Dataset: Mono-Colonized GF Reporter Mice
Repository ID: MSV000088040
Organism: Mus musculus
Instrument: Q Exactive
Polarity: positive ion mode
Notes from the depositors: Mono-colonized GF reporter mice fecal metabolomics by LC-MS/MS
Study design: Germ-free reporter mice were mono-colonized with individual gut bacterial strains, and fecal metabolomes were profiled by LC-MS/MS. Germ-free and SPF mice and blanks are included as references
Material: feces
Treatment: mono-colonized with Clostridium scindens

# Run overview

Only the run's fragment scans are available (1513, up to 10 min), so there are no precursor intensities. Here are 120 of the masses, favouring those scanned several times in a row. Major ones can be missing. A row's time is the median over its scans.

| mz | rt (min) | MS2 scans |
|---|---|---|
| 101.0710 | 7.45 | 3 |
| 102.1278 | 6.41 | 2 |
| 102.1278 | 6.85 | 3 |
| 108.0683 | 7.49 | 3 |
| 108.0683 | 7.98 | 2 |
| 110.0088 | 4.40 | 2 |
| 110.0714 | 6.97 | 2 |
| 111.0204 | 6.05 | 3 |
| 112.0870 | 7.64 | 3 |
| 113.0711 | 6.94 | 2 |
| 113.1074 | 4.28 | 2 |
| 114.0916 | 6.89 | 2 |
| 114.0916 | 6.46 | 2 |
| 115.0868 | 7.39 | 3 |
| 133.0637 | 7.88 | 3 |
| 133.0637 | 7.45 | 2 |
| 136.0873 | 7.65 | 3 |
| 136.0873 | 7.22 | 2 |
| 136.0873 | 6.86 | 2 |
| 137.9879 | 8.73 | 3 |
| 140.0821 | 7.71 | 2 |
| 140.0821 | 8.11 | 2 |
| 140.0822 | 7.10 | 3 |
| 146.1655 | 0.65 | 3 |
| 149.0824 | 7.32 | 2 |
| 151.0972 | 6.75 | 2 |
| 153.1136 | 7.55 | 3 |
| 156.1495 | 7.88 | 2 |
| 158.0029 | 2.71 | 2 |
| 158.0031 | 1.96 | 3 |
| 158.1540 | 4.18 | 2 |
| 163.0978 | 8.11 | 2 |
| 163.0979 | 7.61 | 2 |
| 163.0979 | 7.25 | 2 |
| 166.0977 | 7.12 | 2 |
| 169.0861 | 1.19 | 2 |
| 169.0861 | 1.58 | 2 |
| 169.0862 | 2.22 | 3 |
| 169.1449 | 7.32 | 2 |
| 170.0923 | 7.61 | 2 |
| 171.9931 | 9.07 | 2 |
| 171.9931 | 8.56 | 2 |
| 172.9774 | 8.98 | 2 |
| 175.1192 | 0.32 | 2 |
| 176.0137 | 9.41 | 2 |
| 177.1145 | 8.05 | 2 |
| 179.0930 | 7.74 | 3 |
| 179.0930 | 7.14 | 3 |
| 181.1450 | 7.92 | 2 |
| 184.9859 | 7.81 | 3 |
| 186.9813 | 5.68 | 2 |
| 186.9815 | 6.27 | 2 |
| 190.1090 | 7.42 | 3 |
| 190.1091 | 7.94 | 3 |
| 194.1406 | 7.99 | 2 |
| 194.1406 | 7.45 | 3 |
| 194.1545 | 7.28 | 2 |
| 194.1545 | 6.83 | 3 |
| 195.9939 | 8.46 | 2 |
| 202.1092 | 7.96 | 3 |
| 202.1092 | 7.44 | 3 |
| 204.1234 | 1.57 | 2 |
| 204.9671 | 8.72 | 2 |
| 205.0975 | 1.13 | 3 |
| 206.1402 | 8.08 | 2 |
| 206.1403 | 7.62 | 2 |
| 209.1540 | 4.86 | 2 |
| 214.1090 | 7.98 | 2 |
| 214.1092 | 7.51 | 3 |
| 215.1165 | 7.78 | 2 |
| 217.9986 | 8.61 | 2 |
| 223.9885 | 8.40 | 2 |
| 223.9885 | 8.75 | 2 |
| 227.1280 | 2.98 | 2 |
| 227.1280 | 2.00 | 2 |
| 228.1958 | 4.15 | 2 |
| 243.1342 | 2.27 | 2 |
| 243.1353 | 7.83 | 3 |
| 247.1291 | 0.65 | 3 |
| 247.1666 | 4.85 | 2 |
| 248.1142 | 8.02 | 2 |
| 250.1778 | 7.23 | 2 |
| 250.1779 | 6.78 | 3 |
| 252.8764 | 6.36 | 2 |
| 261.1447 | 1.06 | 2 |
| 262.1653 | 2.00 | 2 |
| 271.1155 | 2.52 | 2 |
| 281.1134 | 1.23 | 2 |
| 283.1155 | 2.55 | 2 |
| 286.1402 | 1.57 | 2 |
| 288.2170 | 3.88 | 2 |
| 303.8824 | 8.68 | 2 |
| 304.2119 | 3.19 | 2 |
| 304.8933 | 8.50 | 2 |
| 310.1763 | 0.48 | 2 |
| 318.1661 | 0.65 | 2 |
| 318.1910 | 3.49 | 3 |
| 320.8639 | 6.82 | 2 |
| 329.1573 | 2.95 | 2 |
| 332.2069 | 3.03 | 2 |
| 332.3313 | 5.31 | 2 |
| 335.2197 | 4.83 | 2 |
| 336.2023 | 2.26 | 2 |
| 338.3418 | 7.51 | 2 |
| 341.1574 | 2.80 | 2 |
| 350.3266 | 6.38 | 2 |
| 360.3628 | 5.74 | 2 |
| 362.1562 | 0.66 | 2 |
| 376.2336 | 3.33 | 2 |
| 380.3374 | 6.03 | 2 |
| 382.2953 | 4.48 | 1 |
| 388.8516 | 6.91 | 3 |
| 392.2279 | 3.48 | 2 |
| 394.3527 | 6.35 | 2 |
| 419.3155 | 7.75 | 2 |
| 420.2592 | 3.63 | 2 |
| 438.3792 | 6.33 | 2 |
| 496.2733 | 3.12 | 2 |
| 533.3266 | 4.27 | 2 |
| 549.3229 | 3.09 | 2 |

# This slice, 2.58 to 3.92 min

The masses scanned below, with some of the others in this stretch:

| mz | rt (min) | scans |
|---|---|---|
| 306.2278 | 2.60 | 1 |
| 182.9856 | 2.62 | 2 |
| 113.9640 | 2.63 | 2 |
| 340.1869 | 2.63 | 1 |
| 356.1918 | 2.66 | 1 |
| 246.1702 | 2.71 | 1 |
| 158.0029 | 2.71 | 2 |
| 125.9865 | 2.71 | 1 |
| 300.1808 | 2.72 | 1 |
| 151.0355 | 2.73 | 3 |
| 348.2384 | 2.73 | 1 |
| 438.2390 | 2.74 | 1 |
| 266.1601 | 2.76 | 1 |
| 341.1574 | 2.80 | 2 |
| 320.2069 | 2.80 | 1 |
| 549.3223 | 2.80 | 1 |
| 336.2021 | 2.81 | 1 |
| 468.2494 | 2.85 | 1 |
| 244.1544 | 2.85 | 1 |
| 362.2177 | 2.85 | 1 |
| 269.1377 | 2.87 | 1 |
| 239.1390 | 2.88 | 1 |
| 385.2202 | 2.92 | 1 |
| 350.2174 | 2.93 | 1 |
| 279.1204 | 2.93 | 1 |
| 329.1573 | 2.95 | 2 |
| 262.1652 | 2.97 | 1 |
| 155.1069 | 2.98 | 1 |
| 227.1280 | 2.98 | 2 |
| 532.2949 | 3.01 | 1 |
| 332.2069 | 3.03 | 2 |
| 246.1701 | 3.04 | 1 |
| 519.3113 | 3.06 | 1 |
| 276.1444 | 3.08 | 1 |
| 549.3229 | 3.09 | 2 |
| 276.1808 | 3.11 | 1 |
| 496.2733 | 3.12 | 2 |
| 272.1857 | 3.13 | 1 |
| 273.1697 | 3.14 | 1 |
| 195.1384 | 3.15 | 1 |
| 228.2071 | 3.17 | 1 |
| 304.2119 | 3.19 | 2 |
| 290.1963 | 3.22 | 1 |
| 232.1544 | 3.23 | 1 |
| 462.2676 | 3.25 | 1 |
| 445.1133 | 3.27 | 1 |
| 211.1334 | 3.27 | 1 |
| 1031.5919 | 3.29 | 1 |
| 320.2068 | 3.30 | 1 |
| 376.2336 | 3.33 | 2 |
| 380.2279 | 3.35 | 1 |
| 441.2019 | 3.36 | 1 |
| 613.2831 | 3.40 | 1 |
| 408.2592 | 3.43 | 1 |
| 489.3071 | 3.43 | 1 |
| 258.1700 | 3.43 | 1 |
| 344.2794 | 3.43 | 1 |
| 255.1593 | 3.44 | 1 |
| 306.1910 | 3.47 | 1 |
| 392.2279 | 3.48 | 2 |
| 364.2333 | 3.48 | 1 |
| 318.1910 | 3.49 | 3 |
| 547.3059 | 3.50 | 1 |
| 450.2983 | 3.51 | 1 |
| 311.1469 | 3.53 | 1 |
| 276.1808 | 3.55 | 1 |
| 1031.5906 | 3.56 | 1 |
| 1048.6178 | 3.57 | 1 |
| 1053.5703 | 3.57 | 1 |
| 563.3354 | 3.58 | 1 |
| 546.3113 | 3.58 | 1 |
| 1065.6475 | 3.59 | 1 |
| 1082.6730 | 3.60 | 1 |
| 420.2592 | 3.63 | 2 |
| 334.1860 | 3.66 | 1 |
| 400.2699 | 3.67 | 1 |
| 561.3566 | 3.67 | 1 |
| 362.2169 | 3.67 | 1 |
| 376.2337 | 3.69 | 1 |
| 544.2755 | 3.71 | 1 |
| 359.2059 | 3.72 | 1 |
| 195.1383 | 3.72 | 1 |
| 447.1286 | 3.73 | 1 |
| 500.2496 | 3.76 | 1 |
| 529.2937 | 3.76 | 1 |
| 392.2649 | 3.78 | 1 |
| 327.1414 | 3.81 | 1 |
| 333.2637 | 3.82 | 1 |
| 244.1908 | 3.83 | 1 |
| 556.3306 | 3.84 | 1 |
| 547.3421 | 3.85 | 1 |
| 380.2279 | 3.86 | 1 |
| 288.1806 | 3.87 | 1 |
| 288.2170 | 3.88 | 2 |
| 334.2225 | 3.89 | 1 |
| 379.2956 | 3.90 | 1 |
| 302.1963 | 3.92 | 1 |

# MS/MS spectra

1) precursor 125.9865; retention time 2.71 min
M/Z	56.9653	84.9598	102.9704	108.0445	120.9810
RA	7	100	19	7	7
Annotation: Likely calcium adduct ion: CaC3H4NO2+. Estimated probability 0.65.

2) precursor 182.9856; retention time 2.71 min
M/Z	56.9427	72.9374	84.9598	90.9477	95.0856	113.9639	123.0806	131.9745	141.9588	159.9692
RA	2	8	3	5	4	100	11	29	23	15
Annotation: Likely inorganic or metal-containing ion. Estimated probability 0.80.

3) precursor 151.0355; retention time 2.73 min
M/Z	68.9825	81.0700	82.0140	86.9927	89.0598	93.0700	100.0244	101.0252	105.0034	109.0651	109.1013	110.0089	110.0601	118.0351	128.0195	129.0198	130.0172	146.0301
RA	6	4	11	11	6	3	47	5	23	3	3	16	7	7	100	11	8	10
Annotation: Likely magnesium adduct ion: MgC5H7N2O2+. Estimated probability 0.79.

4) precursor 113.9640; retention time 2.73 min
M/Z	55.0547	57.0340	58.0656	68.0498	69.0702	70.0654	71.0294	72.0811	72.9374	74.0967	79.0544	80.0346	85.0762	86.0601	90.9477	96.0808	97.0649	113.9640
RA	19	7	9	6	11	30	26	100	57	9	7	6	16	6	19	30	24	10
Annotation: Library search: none. No formula scored well.

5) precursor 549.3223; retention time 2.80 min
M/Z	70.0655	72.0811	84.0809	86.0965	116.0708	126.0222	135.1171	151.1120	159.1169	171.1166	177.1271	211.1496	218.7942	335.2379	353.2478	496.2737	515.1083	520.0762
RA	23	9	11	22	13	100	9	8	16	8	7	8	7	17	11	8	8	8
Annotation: Tentative composition C26H49N2O8S+. This ion alone may not settle the call. Estimated probability 0.54.
Peaks: 496.2737 = C26H42NO6S+ (2 H2O + NH3 lost); 177.1271 = C12H17O+; 171.1166 = C13H15+; 159.1169 = C12H15+; 151.1120 = C10H15O+; 135.1171 = C10H15+; 126.0222 = C2H8NO3S+; 116.0708 = C5H10NO2+; 86.0965 = C5H12N+; 84.0809 = C5H10N+; 72.0811 = C4H10N+; 70.0655 = C4H8N+

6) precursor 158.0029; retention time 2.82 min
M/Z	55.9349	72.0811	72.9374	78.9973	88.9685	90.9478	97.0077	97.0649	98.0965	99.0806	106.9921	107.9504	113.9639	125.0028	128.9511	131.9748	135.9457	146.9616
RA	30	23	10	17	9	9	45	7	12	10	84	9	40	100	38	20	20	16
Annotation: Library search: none. No formula scored well.

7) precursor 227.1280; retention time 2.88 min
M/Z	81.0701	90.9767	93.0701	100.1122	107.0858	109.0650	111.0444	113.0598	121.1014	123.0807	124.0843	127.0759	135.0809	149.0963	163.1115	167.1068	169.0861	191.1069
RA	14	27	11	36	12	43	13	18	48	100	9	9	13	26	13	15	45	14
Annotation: Ion C12H19O4+, likely [M+H]+ of C12H18O4; structure open. Estimated probability 0.83.
Peaks: 191.1069 = C12H15O2+ (2 H2O lost); 169.0861 = C9H13O3+ (C3H6O lost); 167.1068 = C10H15O2+ (C2H4O2 lost); 163.1115 = C11H15O+ (CH2O2 + H2O lost); 149.0963 = C10H13O+ (C2H6O3 lost); 135.0809 = C9H11O+ (C3H8O3 lost); 127.0759 = C7H11O2+ (C5H8O2 lost); 123.0807 = C8H11O+ (C4H8O3 lost); 121.1014 = C9H13+ (C3H6O4 lost); 113.0598 = C6H9O2+ (C6H10O2 lost); 111.0444 = C6H7O2+ (C6H12O2 lost); 109.0650 = C7H9O+ (C5H10O3 lost); 107.0858 = C8H11+ (C4H8O4 lost); 93.0701 = C7H9+ (C5H10O4 lost); 81.0701 = C6H9+ (C6H10O4 lost)

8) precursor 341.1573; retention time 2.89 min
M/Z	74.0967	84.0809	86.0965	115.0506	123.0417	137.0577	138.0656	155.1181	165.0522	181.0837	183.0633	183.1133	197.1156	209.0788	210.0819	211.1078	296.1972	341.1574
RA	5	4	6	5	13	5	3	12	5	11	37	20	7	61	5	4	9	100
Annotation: Ion C15H26NaO7+, likely [M+Na]+ of C15H26O7; structure open. This scan alone may not settle the call. Estimated probability 0.75.
Peaks: 341.1574 = precursor; 209.0788 = C9H14NaO4+ (C6H12O3 lost); 197.1156 = C9H18NaO3+ (C6H8O4 lost); 183.0633 = C7H12NaO4+ (C8H14O3 lost); 181.0837 = C8H14NaO3+ (C7H12O4 lost); 165.0522 = C7H10NaO3+ (C8H16O4 lost); 137.0577 = C6H10NaO2+; 123.0417 = C5H8NaO2+

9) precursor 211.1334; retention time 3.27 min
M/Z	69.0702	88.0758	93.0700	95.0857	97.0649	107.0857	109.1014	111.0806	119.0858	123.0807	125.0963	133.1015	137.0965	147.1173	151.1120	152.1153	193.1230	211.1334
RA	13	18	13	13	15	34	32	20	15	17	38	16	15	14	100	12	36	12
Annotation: The ion is C12H19O3+. Estimated probability 1.00.
Peaks: 211.1334 = precursor; 193.1230 = C12H17O2+ (H2O lost); 151.1120 = C10H15O+ (C2H4O2 lost); 147.1173 = C11H15+ (CH2O2 + H2O lost); 137.0965 = C9H13O+ (C3H6O2 lost); 133.1015 = C10H13+ (C2H6O3 lost); 125.0963 = C8H13O+ (C4H6O2 lost); 123.0807 = C8H11O+ (C4H8O2 lost); 119.0858 = C9H11+ (C3H8O3 lost); 111.0806 = C7H11O+ (C5H8O2 lost); 109.1014 = C8H13+ (C4H6O3 lost); 107.0857 = C8H11+ (C4H8O3 lost); 97.0649 = C6H9O+ (C6H10O2 lost); 95.0857 = C7H11+ (C5H8O3 lost); 93.0700 = C7H9+ (C5H10O3 lost); 69.0702 = C5H9+ (C7H10O3 lost)

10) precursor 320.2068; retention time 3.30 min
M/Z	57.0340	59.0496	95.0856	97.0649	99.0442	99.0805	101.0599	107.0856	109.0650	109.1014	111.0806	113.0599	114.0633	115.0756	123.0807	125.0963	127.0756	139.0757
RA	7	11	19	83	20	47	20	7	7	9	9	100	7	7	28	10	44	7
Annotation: Ion C15H30NO6+, likely [M+NH4]+ of C15H26O6; structure open. Estimated probability 0.98.
Peaks: 139.0757 = C8H11O2+; 127.0756 = C7H11O2+ (C8H19NO4 lost); 125.0963 = C8H13O+ (C7H17NO5 lost); 123.0807 = C8H11O+; 115.0756 = C6H11O2+; 113.0599 = C6H9O2+; 111.0806 = C7H11O+; 109.1014 = C8H13+; 109.0650 = C7H9O+; 107.0856 = C8H11+; 101.0599 = C5H9O2+; 99.0805 = C6H11O+; 99.0442 = C5H7O2+; 97.0649 = C6H9O+; 95.0856 = C7H11+; 59.0496 = C3H7O+; 57.0340 = C3H5O+
Possible structures for C15H26O6 [M+NH4]+ (probability): CC1(C)OCC(C2OC(C)(C)OC2C2COC(C)(C)O2)O1 (21%); not listed (79%)

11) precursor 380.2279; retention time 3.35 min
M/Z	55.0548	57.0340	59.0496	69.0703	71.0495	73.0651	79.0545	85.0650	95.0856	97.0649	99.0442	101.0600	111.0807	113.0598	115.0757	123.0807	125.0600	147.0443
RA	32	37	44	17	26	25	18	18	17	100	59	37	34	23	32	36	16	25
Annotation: The ion is C17H34NO8+. This ion alone may not settle the call. Estimated probability 0.96.
Peaks: 147.0443 = C9H7O2+; 125.0600 = C7H9O2+; 123.0807 = C8H11O+; 115.0757 = C6H11O2+; 113.0598 = C6H9O2+; 111.0807 = C7H11O+; 101.0600 = C5H9O2+; 99.0442 = C5H7O2+; 97.0649 = C6H9O+; 95.0856 = C7H11+; 85.0650 = C5H9O+; 79.0545 = C6H7+; 73.0651 = C4H9O+; 71.0495 = C4H7O+; 69.0703 = C5H9+; 59.0496 = C3H7O+; 57.0340 = C3H5O+; 55.0548 = C4H7+

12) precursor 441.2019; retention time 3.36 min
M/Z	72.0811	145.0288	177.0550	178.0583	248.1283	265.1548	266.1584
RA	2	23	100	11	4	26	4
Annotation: [M+H]+ of Diferuloyl putrescine (C24H28N2O6); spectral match. COc1cc(C=CC(=O)NCCCCNC(=O)C=Cc2ccc(O)c(OC)c2)ccc1O.
Peaks: 265.1548 = C14H21N2O3+ (*NCCCCNC(=O)C=Cc1ccc(O)c(OC)c1); 248.1283 = C14H18NO3+ (*CCCCNC(=O)C=Cc1ccc(O)c(OC)c1); 177.0550 = C10H9O3+ feruloyl acylium; 145.0288 = C9H5O2+

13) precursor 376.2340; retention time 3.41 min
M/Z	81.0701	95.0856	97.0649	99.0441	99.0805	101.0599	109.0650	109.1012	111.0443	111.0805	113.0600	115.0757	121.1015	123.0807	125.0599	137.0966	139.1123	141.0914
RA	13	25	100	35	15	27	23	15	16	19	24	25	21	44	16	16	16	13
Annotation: Ion C18H34NO7+, likely [M+NH4]+ of C18H30O7; structure open. Estimated probability 0.94.
Peaks: 141.0914 = C8H13O2+; 139.1123 = C9H15O+; 137.0966 = C9H13O+; 125.0599 = C7H9O2+; 123.0807 = C8H11O+; 121.1015 = C9H13+; 115.0757 = C6H11O2+; 113.0600 = C6H9O2+; 111.0805 = C7H11O+; 111.0443 = C6H7O2+; 109.1012 = C8H13+; 109.0650 = C7H9O+; 101.0599 = C5H9O2+; 99.0805 = C6H11O+; 99.0441 = C5H7O2+; 97.0649 = C6H9O+; 95.0856 = C7H11+; 81.0701 = C6H9+

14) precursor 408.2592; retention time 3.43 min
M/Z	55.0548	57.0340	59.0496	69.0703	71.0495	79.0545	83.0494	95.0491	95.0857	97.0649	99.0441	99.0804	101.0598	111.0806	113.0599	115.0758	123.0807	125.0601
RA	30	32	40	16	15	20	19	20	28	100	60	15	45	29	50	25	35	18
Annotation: Ion C19H38NO8+, likely [M+NH4]+ of C19H34O8; structure open. Estimated probability 0.95.
Peaks: 125.0601 = C7H9O2+; 123.0807 = C8H11O+; 115.0758 = C6H11O2+; 113.0599 = C6H9O2+; 111.0806 = C7H11O+; 101.0598 = C5H9O2+; 99.0804 = C6H11O+; 99.0441 = C5H7O2+; 97.0649 = C6H9O+; 95.0857 = C7H11+; 95.0491 = C6H7O+; 83.0494 = C5H7O+; 79.0545 = C6H7+; 71.0495 = C4H7O+; 69.0703 = C5H9+; 59.0496 = C3H7O+; 57.0340 = C3H5O+; 55.0548 = C4H7+

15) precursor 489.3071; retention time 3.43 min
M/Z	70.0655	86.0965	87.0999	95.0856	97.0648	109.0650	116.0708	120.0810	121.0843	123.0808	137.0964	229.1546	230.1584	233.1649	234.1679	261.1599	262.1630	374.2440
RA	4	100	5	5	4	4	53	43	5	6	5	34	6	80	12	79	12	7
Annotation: Ion C26H41N4O5+, likely [M+H]+ of C26H40N4O5; structure open. Estimated probability 0.99. Class: Polypeptides.
Peaks: 374.2440 = C21H32N3O3+ (C5H9NO2 lost); 261.1599 = C15H21N2O2+; 233.1649 = C14H21N2O+; 229.1546 = C11H21N2O3+; 137.0964 = C9H13O+; 123.0808 = C8H11O+; 120.0810 = C8H10N+; 116.0708 = C5H10NO2+; 95.0856 = C7H11+; 86.0965 = C5H12N+; 70.0655 = C4H8N+

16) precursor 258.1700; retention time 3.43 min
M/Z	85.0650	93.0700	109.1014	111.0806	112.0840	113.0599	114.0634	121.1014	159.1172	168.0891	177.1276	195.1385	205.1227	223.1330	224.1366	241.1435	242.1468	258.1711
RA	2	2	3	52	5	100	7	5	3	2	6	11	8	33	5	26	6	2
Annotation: Ion C13H24NO4+, likely [M+NH4]+ of C13H20O4; structure open. Estimated probability 0.99.
Peaks: 258.1711 = precursor; 241.1435 = C13H21O4+ (NH3 lost); 223.1330 = C13H19O3+ (H2O + NH3 lost); 205.1227 = C13H17O2+ (2 H2O + NH3 lost); 195.1385 = C12H19O2+ (CH5NO2 lost); 177.1276 = C12H17O+; 121.1014 = C9H13+ (C4H11NO4 lost); 113.0599 = C6H9O2+ (C7H15NO2 lost); 111.0806 = C7H11O+ (C6H13NO3 lost)

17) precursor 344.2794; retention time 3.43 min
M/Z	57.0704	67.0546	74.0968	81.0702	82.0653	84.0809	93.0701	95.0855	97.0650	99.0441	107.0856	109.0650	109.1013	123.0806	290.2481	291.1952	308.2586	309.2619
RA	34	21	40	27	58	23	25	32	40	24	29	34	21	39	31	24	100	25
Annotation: The ion is C19H38NO4+. Estimated probability 0.96.
Peaks: 308.2586 = C19H34NO2+ (2 H2O lost); 290.2481 = C19H32NO+ (3 H2O lost); 123.0806 = C8H11O+; 109.1013 = C8H13+; 109.0650 = C7H9O+; 107.0856 = C8H11+; 99.0441 = C5H7O2+; 97.0650 = C6H9O+; 95.0855 = C7H11+; 93.0701 = C7H9+; 84.0809 = C5H10N+; 82.0653 = C5H8N+; 81.0702 = C6H9+; 74.0968 = C4H12N+; 67.0546 = C5H7+; 57.0704 = C4H9+

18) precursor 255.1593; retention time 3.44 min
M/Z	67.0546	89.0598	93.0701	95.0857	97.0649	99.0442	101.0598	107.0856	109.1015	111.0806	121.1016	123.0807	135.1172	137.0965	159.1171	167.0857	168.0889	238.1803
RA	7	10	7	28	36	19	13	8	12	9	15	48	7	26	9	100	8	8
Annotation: The ion is C14H23O4+. Estimated probability 1.00.
Peaks: 167.0857 = C13H11+; 159.1171 = C12H15+; 137.0965 = C9H13O+ (C5H10O3 lost); 135.1172 = C10H15+ (C4H8O4 lost); 123.0807 = C8H11O+ (C6H12O3 lost); 121.1016 = C9H13+ (C5H10O4 lost); 111.0806 = C7H11O+ (C7H12O3 lost); 109.1015 = C8H13+ (C6H10O4 lost); 107.0856 = C8H11+ (C6H12O4 lost); 101.0598 = C5H9O2+ (C9H14O2 lost); 99.0442 = C5H7O2+ (C9H16O2 lost); 97.0649 = C6H9O+ (C8H14O3 lost); 95.0857 = C7H11+ (C7H12O4 lost); 93.0701 = C7H9+ (C7H14O4 lost); 67.0546 = C5H7+ (C9H16O4 lost)

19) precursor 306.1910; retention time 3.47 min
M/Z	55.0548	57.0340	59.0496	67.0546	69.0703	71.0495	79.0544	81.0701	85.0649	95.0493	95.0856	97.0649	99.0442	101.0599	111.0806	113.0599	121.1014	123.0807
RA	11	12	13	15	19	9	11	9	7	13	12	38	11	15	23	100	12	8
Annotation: Ion C14H28NO6+, likely [M+NH4]+ of C14H24O6; structure open. Estimated probability 0.97.
Peaks: 123.0807 = C8H11O+; 121.1014 = C9H13+; 113.0599 = C6H9O2+ (C8H19NO4 lost); 111.0806 = C7H11O+ (C7H17NO5 lost); 101.0599 = C5H9O2+; 99.0442 = C5H7O2+; 97.0649 = C6H9O+; 95.0856 = C7H11+; 95.0493 = C6H7O+; 85.0649 = C5H9O+; 81.0701 = C6H9+; 79.0544 = C6H7+; 71.0495 = C4H7O+; 69.0703 = C5H9+; 67.0546 = C5H7+; 59.0496 = C3H7O+; 57.0340 = C3H5O+; 55.0548 = C4H7+

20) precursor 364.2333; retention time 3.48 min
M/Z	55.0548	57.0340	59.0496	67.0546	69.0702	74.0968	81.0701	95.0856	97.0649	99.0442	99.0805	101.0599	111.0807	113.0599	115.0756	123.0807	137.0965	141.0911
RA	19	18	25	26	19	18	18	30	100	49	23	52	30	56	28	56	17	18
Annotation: Ion C17H34NO7+, likely [M+NH4]+ of C17H30O7; structure open. Estimated probability 0.96.
Peaks: 141.0911 = C8H13O2+; 137.0965 = C9H13O+; 123.0807 = C8H11O+; 115.0756 = C6H11O2+; 113.0599 = C6H9O2+; 111.0807 = C7H11O+; 101.0599 = C5H9O2+; 99.0805 = C6H11O+; 99.0442 = C5H7O2+; 97.0649 = C6H9O+; 95.0856 = C7H11+; 81.0701 = C6H9+; 69.0702 = C5H9+; 67.0546 = C5H7+; 59.0496 = C3H7O+; 57.0340 = C3H5O+; 55.0548 = C4H7+

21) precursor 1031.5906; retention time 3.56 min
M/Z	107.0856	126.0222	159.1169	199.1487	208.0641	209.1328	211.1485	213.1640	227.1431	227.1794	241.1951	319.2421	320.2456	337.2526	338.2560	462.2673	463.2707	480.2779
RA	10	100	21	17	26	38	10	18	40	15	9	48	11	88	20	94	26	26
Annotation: The ion is C52H91N2O14S2+. Estimated probability 1.00.
Peaks: 462.2673 = C26H40NO4S+; 241.1951 = C18H25+; 227.1794 = C17H23+; 227.1431 = C16H19O+; 213.1640 = C16H21+; 211.1485 = C16H19+; 208.0641 = C7H14NO4S+; 199.1487 = C15H19+; 159.1169 = C12H15+; 126.0222 = C2H8NO3S+; 107.0856 = C8H11+

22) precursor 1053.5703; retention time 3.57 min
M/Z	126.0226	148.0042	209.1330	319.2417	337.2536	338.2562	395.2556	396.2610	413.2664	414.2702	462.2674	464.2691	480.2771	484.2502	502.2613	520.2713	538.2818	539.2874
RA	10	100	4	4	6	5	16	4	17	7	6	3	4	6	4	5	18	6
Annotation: The ion is C52H90N2NaO14S2+. Estimated probability 1.00.
Peaks: 148.0042 = C2H7NNaO3S+; 126.0226 = C2H8NO3S+

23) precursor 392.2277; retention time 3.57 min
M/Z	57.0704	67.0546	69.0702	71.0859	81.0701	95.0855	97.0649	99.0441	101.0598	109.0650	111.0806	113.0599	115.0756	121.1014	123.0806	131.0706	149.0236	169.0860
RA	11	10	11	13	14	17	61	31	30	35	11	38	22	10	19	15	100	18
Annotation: Ion C18H34NO8+, likely [M+NH4]+ of C18H30O8; structure open. Estimated probability 0.95.
Peaks: 169.0860 = C9H13O3+; 149.0236 = C8H5O3+; 131.0706 = C6H11O3+; 123.0806 = C8H11O+; 121.1014 = C9H13+; 115.0756 = C6H11O2+; 113.0599 = C6H9O2+; 111.0806 = C7H11O+; 109.0650 = C7H9O+; 101.0598 = C5H9O2+; 99.0441 = C5H7O2+; 97.0649 = C6H9O+; 95.0855 = C7H11+; 81.0701 = C6H9+; 71.0859 = C5H11+; 69.0702 = C5H9+; 67.0546 = C5H7+; 57.0704 = C4H9+
Possible structures for C18H30O8 [M+NH4]+ (probability): CC(OCC1CO1)C(OCC1CO1)C(OCC1CO1)C(C)OCC1CO1 (7%); C(OCC(COCC1CO1)C(COCC1CO1)COCC1CO1)C1CO1 (4%); not listed (89%)

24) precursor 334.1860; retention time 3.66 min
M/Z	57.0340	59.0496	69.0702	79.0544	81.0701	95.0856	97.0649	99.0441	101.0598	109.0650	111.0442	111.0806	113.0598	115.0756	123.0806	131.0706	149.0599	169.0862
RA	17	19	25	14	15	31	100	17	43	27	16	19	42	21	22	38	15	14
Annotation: Ion C15H28NO7+, likely [M+NH4]+ of C15H24O7; structure open. Estimated probability 0.91.
Peaks: 169.0862 = C9H13O3+ (C6H15NO4 lost); 149.0599 = C9H9O2+; 131.0706 = C6H11O3+; 123.0806 = C8H11O+; 115.0756 = C6H11O2+; 113.0598 = C6H9O2+; 111.0806 = C7H11O+; 111.0442 = C6H7O2+; 109.0650 = C7H9O+; 101.0598 = C5H9O2+; 99.0441 = C5H7O2+; 97.0649 = C6H9O+; 95.0856 = C7H11+; 81.0701 = C6H9+; 79.0544 = C6H7+; 69.0702 = C5H9+; 59.0496 = C3H7O+; 57.0340 = C3H5O+
Possible structures for C15H24O7 [M+NH4]+ (probability): CC1(C)OCC(C2OC(C)(C)OC2C2OC(C)(C)OC2=O)O1 (11%); not listed (89%)

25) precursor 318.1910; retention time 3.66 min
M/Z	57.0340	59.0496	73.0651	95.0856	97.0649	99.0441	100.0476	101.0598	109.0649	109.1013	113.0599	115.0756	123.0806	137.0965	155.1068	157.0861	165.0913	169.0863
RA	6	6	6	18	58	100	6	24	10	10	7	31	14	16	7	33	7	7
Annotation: The ion is C15H28NO6+. Estimated probability 0.98.
Peaks: 169.0863 = C9H13O3+ (C6H15NO3 lost); 165.0913 = C10H13O2+; 157.0861 = C8H13O3+ (C7H15NO3 lost); 155.1068 = C9H15O2+ (C6H13NO4 lost); 137.0965 = C9H13O+ (C6H15NO5 lost); 123.0806 = C8H11O+ (C7H17NO5 lost); 115.0756 = C6H11O2+; 113.0599 = C6H9O2+; 109.1013 = C8H13+; 109.0649 = C7H9O+; 101.0598 = C5H9O2+; 99.0441 = C5H7O2+; 97.0649 = C6H9O+; 95.0856 = C7H11+; 73.0651 = C4H9O+; 59.0496 = C3H7O+; 57.0340 = C3H5O+

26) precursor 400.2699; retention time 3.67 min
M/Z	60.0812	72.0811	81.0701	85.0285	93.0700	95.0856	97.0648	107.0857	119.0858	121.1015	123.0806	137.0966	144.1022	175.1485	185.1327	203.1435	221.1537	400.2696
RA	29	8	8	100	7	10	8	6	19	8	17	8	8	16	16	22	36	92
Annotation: [M+H]+ of CAR 14:2;O2, C21H37NO6 (rule-based lipid annotation).
Peaks: 400.2696 = precursor; 221.1537 = C14H21O2+ (C7H17NO4 lost); 203.1435 = C14H19O+; 185.1327 = C14H17+; 175.1485 = C13H19+; 144.1022 = C7H14NO2+; 137.0966 = C9H13O+; 123.0806 = C8H11O+; 121.1015 = C9H13+; 119.0858 = C9H11+; 107.0857 = C8H11+; 97.0648 = C6H9O+; 95.0856 = C7H11+; 93.0700 = C7H9+; 85.0285 = C4H5O2+; 81.0701 = C6H9+; 72.0811 = C4H10N+; 60.0812 = C3H10N+

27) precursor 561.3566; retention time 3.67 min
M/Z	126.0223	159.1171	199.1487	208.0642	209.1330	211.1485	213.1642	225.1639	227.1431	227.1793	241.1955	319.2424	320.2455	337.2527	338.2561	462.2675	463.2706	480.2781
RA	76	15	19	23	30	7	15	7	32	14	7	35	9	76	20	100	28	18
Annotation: Ion C28H53N2O7S+, likely [M+NH4]+ of C28H49NO7S; structure open. Estimated probability 0.75.
Peaks: 480.2781 = C26H42NO5S+; 462.2675 = C26H40NO4S+; 337.2527 = C16H37N2O3S+; 319.2424 = C16H35N2O2S+; 241.1955 = C18H25+; 227.1793 = C17H23+; 227.1431 = C16H19O+; 225.1639 = C17H21+; 213.1642 = C16H21+; 211.1485 = C16H19+; 208.0642 = C7H14NO4S+; 199.1487 = C15H19+; 159.1171 = C12H15+; 126.0223 = C2H8NO3S+

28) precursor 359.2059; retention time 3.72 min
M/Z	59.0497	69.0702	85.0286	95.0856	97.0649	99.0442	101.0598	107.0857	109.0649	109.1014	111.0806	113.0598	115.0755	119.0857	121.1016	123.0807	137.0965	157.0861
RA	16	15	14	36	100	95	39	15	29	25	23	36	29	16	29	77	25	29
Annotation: The ion is C18H31O7+. Estimated probability 0.90.
Peaks: 157.0861 = C8H13O3+; 137.0965 = C9H13O+; 123.0807 = C8H11O+; 121.1016 = C9H13+; 119.0857 = C9H11+; 115.0755 = C6H11O2+; 113.0598 = C6H9O2+; 111.0806 = C7H11O+; 109.1014 = C8H13+; 109.0649 = C7H9O+; 107.0857 = C8H11+; 101.0598 = C5H9O2+; 99.0442 = C5H7O2+; 97.0649 = C6H9O+; 95.0856 = C7H11+; 85.0286 = C4H5O2+; 69.0702 = C5H9+; 59.0497 = C3H7O+

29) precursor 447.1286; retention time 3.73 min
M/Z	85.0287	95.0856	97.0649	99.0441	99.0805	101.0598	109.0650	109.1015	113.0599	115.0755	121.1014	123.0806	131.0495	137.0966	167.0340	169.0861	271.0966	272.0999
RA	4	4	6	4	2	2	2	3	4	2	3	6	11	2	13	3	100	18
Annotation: Ion C22H23O10+, likely [M+H]+ of C22H22O10; structure open. Estimated probability 0.95.
Peaks: 271.0966 = C16H15O4+ (C6H8O6 lost); 167.0340 = C8H7O4+; 131.0495 = C9H7O+; 123.0806 = C8H11O+; 97.0649 = C6H9O+; 85.0287 = C4H5O2+

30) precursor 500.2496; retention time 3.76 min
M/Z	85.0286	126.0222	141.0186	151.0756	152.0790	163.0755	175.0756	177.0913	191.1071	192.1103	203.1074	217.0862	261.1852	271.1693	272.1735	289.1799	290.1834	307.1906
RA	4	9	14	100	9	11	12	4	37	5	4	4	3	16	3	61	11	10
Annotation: Ion C24H38NO10+, likely [M+NH4]+ of C24H34O10; structure open. Estimated probability 0.98.
Peaks: 307.1906 = C18H27O4+ (C6H11NO6 lost); 289.1799 = C18H25O3+; 271.1693 = C18H23O2+; 217.0862 = C13H13O3+; 203.1074 = C13H15O2+; 191.1071 = C12H15O2+; 175.0756 = C11H11O2+; 163.0755 = C10H11O2+; 151.0756 = C9H11O2+; 141.0186 = C6H5O4+

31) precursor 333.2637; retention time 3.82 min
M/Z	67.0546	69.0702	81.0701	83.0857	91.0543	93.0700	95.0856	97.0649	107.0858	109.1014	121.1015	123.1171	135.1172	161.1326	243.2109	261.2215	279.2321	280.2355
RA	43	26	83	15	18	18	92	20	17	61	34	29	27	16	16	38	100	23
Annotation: Level 3: related to the [M+H]+ ion of 13,14-dihydro Prostaglandin F1-alpha, CCCCCC(O)CCC1C(O)CC(O)C1CCCCCCC(=O)O, with -C2H2 (-26.0157 Da). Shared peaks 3, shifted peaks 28. That gives C18H36O5 ([M+H]+). Reads as C2H2 fewer. Treat the relationship as a lead only.
Peaks: 279.2321 = C18H31O2+ (3 H2O lost); 261.2215 = C18H29O+; 243.2109 = C18H27+; 161.1326 = C12H17+; 135.1172 = C10H15+; 123.1171 = C9H15+; 121.1015 = C9H13+; 109.1014 = C8H13+; 107.0858 = C8H11+; 95.0856 = C7H11+; 93.0700 = C7H9+; 91.0543 = C7H7+; 83.0857 = C6H11+; 81.0701 = C6H9+; 69.0702 = C5H9+; 67.0546 = C5H7+

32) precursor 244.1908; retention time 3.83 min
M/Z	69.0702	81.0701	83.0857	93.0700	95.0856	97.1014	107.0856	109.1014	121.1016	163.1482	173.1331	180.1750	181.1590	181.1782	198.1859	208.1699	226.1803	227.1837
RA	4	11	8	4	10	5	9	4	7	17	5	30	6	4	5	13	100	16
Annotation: Ion C13H26NO3+, likely [M+H]+ of C13H25NO3; structure open. Estimated probability 0.98.
Peaks: 226.1803 = C13H24NO2+ (H2O lost); 208.1699 = C13H22NO+ (2 H2O lost); 198.1859 = C12H24NO+ (CH2O2 lost); 181.1590 = C12H21O+ (CH5NO2 lost); 180.1750 = C12H22N+ (CH2O2 + H2O lost); 173.1331 = C13H17+; 163.1482 = C12H19+; 121.1016 = C9H13+; 107.0856 = C8H11+; 97.1014 = C7H13+ (C6H13NO3 lost); 95.0856 = C7H11+ (C6H15NO3 lost); 83.0857 = C6H11+ (C7H15NO3 lost); 81.0701 = C6H9+ (C7H17NO3 lost)
Possible structures for C13H25NO3 [M+H]+ (probability): 13-amino-13-oxotridecanoic acid, NC(=O)CCCCCCCCCCCC(=O)O (in silico) (21%); not listed (79%)

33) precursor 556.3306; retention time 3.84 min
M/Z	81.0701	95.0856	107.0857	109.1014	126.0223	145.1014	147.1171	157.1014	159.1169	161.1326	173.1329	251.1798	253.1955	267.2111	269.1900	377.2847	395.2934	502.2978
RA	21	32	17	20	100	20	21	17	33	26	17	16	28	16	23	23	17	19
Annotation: Level 3: related to the [M+H]+ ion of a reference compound, CC(CCC(=O)NCCS(=O)(=O)O)C1CCC2C3CCC4CC(=O)CCC4(C)C3CC(O)C12C, with +C3H6O (+58.0419 Da). (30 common, 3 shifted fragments) That gives C29H49NO7S ([M+H]+). The link is tentative.
Peaks: 395.2934 = C27H39O2+; 377.2847 = C27H37O+; 269.1900 = C19H25O+; 267.2111 = C20H27+; 173.1329 = C13H17+; 161.1326 = C12H17+; 159.1169 = C12H15+; 157.1014 = C12H13+; 147.1171 = C11H15+; 145.1014 = C11H13+; 126.0223 = C2H8NO3S+; 109.1014 = C8H13+; 107.0857 = C8H11+; 95.0856 = C7H11+; 81.0701 = C6H9+

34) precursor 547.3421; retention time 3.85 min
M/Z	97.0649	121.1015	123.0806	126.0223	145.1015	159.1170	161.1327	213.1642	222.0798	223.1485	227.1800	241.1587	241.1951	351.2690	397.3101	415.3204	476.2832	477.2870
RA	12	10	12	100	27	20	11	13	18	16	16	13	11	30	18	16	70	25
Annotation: Ion C27H51N2O7S+, likely [M+NH4]+ of C27H47NO7S; structure open. Estimated probability 0.86.
Peaks: 476.2832 = C27H42NO4S+; 241.1951 = C18H25+; 241.1587 = C17H21O+; 227.1800 = C17H23+; 222.0798 = C8H16NO4S+; 213.1642 = C16H21+; 161.1327 = C12H17+; 159.1170 = C12H15+; 145.1015 = C11H13+; 126.0223 = C2H8NO3S+; 123.0806 = C8H11O+; 121.1015 = C9H13+; 97.0649 = C6H9O+
Possible structures for C27H47NO7S [M+NH4]+ (probability): CC(CCCC(=O)NCCS(=O)(=O)O)C1CCC2C3C(O)CC4CC(O)CCC4(C)C3CC(O)C12C (in silico) (12%); not listed (88%)

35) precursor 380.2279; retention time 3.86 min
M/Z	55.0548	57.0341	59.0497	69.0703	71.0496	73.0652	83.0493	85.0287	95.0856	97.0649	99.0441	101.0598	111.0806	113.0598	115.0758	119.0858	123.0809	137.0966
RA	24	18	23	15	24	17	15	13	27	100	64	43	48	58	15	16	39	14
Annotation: Ion C17H34NO8+, likely [M+NH4]+ of C17H30O8; structure open. Estimated probability 0.95.
Peaks: 137.0966 = C9H13O+; 123.0809 = C8H11O+; 119.0858 = C9H11+; 115.0758 = C6H11O2+; 113.0598 = C6H9O2+; 111.0806 = C7H11O+; 101.0598 = C5H9O2+; 99.0441 = C5H7O2+; 97.0649 = C6H9O+; 95.0856 = C7H11+; 85.0287 = C4H5O2+; 83.0493 = C5H7O+; 73.0652 = C4H9O+; 71.0496 = C4H7O+; 69.0703 = C5H9+; 59.0497 = C3H7O+; 57.0341 = C3H5O+; 55.0548 = C4H7+

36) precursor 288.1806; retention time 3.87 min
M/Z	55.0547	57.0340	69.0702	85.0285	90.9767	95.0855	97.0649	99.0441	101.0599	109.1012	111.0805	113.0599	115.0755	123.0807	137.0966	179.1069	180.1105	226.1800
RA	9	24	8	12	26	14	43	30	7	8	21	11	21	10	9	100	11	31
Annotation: The ion is C14H26NO5+. Estimated probability 1.00.
Peaks: 226.1800 = C13H24NO2+ (CH2O3 lost); 179.1069 = C11H15O2+; 137.0966 = C9H13O+ (C5H13NO4 lost); 123.0807 = C8H11O+ (C6H15NO4 lost); 115.0755 = C6H11O2+ (C8H15NO3 lost); 113.0599 = C6H9O2+ (C8H17NO3 lost); 111.0805 = C7H11O+ (C7H15NO4 lost); 109.1012 = C8H13+ (C6H13NO5 lost); 101.0599 = C5H9O2+ (C9H17NO3 lost); 99.0441 = C5H7O2+ (C9H19NO3 lost); 97.0649 = C6H9O+ (C8H17NO4 lost); 95.0855 = C7H11+ (C7H15NO5 lost); 85.0285 = C4H5O2+; 69.0702 = C5H9+; 57.0340 = C3H5O+; 55.0547 = C4H7+

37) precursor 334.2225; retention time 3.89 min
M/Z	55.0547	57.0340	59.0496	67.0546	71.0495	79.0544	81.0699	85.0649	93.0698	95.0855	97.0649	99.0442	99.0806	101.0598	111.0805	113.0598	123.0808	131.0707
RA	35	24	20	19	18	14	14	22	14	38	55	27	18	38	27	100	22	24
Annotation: Ion C16H32NO6+, likely [M+NH4]+ of C16H28O6; structure open. Estimated probability 0.91.
Peaks: 131.0707 = C6H11O3+; 123.0808 = C8H11O+; 113.0598 = C6H9O2+; 111.0805 = C7H11O+; 101.0598 = C5H9O2+; 99.0806 = C6H11O+; 99.0442 = C5H7O2+; 97.0649 = C6H9O+; 95.0855 = C7H11+; 93.0698 = C7H9+; 85.0649 = C5H9O+; 81.0699 = C6H9+; 79.0544 = C6H7+; 71.0495 = C4H7O+; 67.0546 = C5H7+; 59.0496 = C3H7O+; 57.0340 = C3H5O+; 55.0547 = C4H7+

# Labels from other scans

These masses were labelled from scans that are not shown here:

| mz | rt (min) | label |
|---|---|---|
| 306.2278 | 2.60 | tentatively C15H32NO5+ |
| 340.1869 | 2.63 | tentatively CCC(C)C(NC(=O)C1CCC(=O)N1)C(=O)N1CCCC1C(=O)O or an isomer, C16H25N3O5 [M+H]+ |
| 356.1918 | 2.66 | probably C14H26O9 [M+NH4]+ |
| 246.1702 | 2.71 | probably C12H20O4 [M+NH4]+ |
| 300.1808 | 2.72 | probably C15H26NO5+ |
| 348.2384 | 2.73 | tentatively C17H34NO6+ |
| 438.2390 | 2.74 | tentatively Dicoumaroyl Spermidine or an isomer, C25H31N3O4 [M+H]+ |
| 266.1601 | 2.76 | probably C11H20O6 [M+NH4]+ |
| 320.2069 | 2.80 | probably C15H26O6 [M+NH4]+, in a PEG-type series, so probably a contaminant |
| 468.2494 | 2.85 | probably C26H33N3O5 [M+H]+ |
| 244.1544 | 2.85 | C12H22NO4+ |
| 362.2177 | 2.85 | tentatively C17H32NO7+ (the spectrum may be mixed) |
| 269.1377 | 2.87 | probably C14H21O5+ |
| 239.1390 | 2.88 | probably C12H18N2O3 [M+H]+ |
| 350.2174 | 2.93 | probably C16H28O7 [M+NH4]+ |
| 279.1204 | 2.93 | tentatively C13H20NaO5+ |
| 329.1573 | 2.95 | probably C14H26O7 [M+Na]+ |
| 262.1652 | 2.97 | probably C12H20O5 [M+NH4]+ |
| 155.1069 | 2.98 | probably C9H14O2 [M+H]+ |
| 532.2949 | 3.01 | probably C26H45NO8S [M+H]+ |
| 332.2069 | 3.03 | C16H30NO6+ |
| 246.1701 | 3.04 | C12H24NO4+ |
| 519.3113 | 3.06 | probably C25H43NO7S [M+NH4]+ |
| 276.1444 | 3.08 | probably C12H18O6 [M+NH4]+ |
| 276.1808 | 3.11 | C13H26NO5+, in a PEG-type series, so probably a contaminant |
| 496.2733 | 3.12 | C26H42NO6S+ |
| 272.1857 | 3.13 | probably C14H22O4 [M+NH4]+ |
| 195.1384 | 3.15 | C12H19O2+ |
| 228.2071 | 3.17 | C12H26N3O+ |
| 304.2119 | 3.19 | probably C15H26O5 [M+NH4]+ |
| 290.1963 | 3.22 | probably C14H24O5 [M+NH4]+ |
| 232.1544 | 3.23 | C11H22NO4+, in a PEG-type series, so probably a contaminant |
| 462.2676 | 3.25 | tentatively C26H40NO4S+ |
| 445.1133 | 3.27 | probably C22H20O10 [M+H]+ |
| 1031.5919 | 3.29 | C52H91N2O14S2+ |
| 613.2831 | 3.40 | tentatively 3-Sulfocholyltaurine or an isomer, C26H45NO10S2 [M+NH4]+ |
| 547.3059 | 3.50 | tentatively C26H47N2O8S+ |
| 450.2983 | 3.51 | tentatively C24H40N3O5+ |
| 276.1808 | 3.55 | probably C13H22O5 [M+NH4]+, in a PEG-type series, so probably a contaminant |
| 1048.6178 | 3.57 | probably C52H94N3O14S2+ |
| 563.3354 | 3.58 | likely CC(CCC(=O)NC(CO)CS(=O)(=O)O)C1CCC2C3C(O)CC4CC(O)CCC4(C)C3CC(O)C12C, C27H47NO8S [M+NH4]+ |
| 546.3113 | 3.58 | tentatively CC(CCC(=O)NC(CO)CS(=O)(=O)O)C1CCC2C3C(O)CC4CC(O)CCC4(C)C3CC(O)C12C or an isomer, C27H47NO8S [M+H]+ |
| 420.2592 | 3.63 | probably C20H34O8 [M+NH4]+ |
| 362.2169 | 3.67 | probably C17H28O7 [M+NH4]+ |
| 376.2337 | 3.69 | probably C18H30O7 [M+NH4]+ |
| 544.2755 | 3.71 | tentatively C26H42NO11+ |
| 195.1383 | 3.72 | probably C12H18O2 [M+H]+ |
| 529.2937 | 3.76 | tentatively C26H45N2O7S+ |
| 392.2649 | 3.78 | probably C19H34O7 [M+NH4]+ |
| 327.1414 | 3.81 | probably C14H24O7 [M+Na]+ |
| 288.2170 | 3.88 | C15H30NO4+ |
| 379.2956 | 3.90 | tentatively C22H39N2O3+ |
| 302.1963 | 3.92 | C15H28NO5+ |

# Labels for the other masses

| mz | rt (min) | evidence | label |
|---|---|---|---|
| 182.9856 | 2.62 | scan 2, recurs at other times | probably an inorganic or metal-containing ion (perhaps background, or a peak's tail) |
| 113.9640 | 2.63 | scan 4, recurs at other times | not assigned (perhaps background, or a peak's tail) |
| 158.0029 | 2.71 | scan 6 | not assigned |
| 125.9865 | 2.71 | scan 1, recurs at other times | probably a calcium adduct ion (perhaps background, or a peak's tail) |
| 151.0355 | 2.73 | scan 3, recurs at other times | probably a magnesium adduct ion (perhaps background, or a peak's tail) |
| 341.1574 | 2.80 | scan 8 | probably C15H26O7 [M+Na]+ |
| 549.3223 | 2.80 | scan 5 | tentatively C26H49N2O8S+ |
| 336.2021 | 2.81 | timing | probably [M+NH4]+ of the molecule that gives 341.1574 (C15H26O7) |
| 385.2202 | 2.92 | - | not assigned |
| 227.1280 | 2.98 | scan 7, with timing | probably [M+H-H2O]+ of the molecule that gives 262.1652 (C12H20O5) |
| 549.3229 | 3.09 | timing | probably [M+NH4]+ of the molecule that gives 532.2949 (C26H45NO8S) |
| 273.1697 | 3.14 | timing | probably [M+H]+ of the molecule that gives 290.1963 (C14H24O5) |
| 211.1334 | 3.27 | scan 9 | C12H19O3+ |
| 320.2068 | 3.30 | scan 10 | probably C15H26O6 [M+NH4]+, in a PEG-type series, so probably a contaminant |
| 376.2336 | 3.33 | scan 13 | probably C18H30O7 [M+NH4]+ |
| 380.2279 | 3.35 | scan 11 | probably C17H34NO8+ |
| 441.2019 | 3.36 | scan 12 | putatively Diferuloyl putrescine, C24H28N2O6 [M+H]+ |
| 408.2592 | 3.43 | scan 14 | probably C19H34O8 [M+NH4]+, in a PEG-type series, so probably a contaminant |
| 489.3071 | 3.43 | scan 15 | probably C26H40N4O5 [M+H]+ |
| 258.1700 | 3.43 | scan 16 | probably C13H20O4 [M+NH4]+ |
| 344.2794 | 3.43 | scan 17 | C19H38NO4+ |
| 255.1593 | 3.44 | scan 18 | C14H23O4+ |
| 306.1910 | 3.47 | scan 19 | probably C14H24O6 [M+NH4]+ |
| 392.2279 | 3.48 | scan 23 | probably C18H30O8 [M+NH4]+ |
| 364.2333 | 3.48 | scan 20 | probably C17H30O7 [M+NH4]+, in a PEG-type series, so probably a contaminant |
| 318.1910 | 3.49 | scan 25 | C15H28NO6+ |
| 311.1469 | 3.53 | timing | probably [M+Na]+ of the molecule that gives 306.1910 (C14H24O6) |
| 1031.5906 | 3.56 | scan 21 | C52H91N2O14S2+ |
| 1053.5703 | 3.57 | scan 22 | C52H90N2NaO14S2+ |
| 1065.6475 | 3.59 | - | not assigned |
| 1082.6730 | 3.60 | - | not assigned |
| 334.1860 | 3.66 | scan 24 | probably C15H24O7 [M+NH4]+ |
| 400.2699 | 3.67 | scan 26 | CAR 14:2;O2, C21H37NO6 [M+H]+ |
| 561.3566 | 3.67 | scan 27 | probably C28H49NO7S [M+NH4]+ |
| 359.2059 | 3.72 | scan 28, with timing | probably [M+H]+ of the molecule that gives 376.2337 (C18H30O7) |
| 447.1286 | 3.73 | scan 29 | probably C22H22O10 [M+H]+ |
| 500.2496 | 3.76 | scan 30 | probably C24H34O10 [M+NH4]+ |
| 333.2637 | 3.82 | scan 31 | probably C18H36O5 [M+H]+ |
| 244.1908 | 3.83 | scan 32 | probably C13H25NO3 [M+H]+ |
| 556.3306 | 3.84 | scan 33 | probably C29H49NO7S [M+H]+ |
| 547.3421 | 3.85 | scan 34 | probably C27H47NO7S [M+NH4]+ |
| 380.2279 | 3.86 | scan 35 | probably C17H30O8 [M+NH4]+ |
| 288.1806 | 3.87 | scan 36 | C14H26NO5+ |
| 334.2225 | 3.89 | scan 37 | probably C16H28O6 [M+NH4]+ |

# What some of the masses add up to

- At 2.80 min, 2 masses probably come from one molecule, C15H26O7: 341.1574 [M+Na]+ and 336.2021 [M+NH4]+.
- At 2.97 min, 2 masses probably come from one molecule, C12H20O5: 262.1652 [M+NH4]+ and 227.1280 [M+H-H2O]+.
- At 3.01 min, 2 masses probably come from one molecule, C26H45NO8S: 532.2949 [M+H]+ and 549.3229 [M+NH4]+.
- At 3.22 min, 2 masses probably come from one molecule, C14H24O5: 290.1963 [M+NH4]+ and 273.1697 [M+H]+.
- At 3.47 min, 2 masses probably come from one molecule, C14H24O6: 306.1910 [M+NH4]+ and 311.1469 [M+Na]+.
- At 3.69 min, 2 masses probably come from one molecule, C18H30O7: 376.2337 [M+NH4]+ and 359.2059 [M+H]+.